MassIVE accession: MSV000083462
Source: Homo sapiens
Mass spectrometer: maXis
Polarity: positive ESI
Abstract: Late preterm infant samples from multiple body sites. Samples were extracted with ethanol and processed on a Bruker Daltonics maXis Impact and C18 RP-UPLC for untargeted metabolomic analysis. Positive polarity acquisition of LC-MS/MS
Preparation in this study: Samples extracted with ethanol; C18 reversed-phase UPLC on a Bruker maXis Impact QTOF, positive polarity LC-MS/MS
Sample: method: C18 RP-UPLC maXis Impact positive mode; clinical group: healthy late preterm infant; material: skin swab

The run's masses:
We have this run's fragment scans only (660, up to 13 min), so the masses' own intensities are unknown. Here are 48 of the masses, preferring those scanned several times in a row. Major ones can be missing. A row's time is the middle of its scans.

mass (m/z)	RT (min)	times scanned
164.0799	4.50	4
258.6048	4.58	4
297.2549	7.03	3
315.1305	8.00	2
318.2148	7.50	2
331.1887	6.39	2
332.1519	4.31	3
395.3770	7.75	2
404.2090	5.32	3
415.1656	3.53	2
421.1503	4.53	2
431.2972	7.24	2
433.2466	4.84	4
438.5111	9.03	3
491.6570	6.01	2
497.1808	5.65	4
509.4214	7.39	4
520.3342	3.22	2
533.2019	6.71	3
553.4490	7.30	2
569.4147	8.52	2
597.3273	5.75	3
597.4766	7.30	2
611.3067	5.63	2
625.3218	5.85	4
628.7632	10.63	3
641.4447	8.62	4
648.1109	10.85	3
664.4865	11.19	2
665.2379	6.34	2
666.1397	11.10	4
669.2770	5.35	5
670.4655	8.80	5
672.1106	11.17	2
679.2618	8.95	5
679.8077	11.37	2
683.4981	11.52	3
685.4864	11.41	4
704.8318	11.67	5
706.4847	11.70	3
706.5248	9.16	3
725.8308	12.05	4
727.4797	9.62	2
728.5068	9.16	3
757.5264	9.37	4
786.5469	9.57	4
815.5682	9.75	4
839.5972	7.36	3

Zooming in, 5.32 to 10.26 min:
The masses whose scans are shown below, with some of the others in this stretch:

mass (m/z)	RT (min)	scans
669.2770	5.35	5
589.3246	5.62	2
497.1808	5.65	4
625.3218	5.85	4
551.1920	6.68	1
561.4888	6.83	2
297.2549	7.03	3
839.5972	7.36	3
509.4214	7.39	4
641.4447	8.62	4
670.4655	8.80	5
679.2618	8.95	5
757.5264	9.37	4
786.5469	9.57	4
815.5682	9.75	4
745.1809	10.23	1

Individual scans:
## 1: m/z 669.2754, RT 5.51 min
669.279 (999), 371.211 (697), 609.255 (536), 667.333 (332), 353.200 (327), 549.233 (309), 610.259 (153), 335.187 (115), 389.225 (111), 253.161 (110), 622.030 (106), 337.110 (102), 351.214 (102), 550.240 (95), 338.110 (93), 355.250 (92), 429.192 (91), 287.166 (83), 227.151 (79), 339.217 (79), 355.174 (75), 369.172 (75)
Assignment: C30H46NaO15+; most likely C30H46O15 as [M+Na]+. No structure assigned. Estimated probability 0.72.
Fragment ions:
253.161 C18H21O+
287.166 C18H23O3+
353.200 C19H29O6+
371.211 C19H31O7+
669.279 precursor

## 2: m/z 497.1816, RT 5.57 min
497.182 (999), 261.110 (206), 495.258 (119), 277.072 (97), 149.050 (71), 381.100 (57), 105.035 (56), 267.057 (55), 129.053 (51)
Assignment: C25H30NaO9+; most likely C25H30O9 as [M+Na]+. No structure assigned. A better scan would help confirm this. Estimated probability 0.84.
Fragment ions:
105.035 C7H5O+
497.182 precursor

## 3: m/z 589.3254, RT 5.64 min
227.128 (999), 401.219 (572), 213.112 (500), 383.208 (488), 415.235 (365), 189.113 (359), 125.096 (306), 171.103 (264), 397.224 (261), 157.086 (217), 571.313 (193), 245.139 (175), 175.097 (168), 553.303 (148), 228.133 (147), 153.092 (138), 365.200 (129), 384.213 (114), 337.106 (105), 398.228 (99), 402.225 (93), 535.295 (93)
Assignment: Ion formula probably C29H49O12+. This ion alone may not settle the call. Estimated probability 0.82.
Fragment ions:
125.096 C8H13O+
153.092 C9H13O2+
157.086 C8H13O3+
171.103 C9H15O3+
175.097 C8H15O4+
189.113 C9H17O4+
213.112 C11H17O4+
227.128 C12H19O4+
245.139 C12H21O5+
365.200 C20H29O6+
383.208 C20H31O7+
397.224 C21H33O7+ (C8H16O5 lost)
401.219 C20H33O8+ (C9H16O4 lost)
415.235 C21H35O8+ (C8H14O4 lost)
535.295 C29H43O9+ (3 H2O lost)
553.303 C29H45O10+ (2 H2O lost)
571.313 C29H47O11+ (H2O lost)

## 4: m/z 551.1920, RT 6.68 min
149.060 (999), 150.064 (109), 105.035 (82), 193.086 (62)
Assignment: The ion is C30H31O10+. Estimated probability 0.99. Likely class: Benzene and substituted derivatives.
Fragment ions:
105.035 C7H5O+
149.060 C9H9O2+
193.086 C11H13O3+

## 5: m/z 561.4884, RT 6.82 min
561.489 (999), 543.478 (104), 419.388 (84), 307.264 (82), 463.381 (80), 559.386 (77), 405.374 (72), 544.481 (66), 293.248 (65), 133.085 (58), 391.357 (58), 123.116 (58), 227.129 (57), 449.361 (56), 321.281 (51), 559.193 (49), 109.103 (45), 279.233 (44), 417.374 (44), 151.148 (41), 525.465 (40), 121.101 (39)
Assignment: The ion is C36H65O4+. Estimated probability 1.00.
Fragment ions:
109.103 C8H13+
121.101 C9H13+
123.116 C9H15+
151.148 C11H19+
227.129 C12H19O4+
279.233 C18H31O2+
293.248 C19H33O2+
307.264 C20H35O2+
321.281 C21H37O2+
391.357 C26H47O2+ (C10H18O2 lost)
405.374 C27H49O2+ (C9H16O2 lost)
417.374 C28H49O2+ (C8H16O2 lost)
419.388 C28H51O2+ (C8H14O2 lost)
449.361 C28H49O4+ (C8H16 lost)
463.381 C29H51O4+ (C7H14 lost)
525.465 C36H61O2+ (2 H2O lost)
543.478 C36H63O3+ (H2O lost)
561.489 precursor

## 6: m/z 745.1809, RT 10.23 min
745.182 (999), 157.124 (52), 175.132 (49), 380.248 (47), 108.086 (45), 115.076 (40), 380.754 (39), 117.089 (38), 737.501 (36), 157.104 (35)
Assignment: C31H28F3N8O11+ fits the precursor's mass; [M+H]+ of C31H27F3N8O11. Structure not assigned.
Fragment ions:
115.076 C6H11O2+
157.104 C9H14FO+
745.182 precursor

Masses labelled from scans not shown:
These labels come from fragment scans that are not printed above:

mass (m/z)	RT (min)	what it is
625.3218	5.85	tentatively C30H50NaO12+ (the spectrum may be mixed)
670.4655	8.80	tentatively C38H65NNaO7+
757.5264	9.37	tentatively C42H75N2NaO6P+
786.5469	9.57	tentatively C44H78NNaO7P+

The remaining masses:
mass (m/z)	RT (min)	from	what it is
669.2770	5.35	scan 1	probably C30H46O15 [M+Na]+
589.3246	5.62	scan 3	tentatively C29H49O12+
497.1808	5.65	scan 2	probably C25H30O9 [M+Na]+
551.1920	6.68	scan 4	C30H31O10+
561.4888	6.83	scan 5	C36H65O4+
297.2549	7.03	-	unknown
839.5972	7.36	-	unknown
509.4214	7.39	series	probably an ethoxylated polymer, in a series with steps of C2H4O
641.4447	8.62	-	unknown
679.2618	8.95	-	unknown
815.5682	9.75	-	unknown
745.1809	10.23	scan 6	probably C31H27F3N8O11 [M+H]+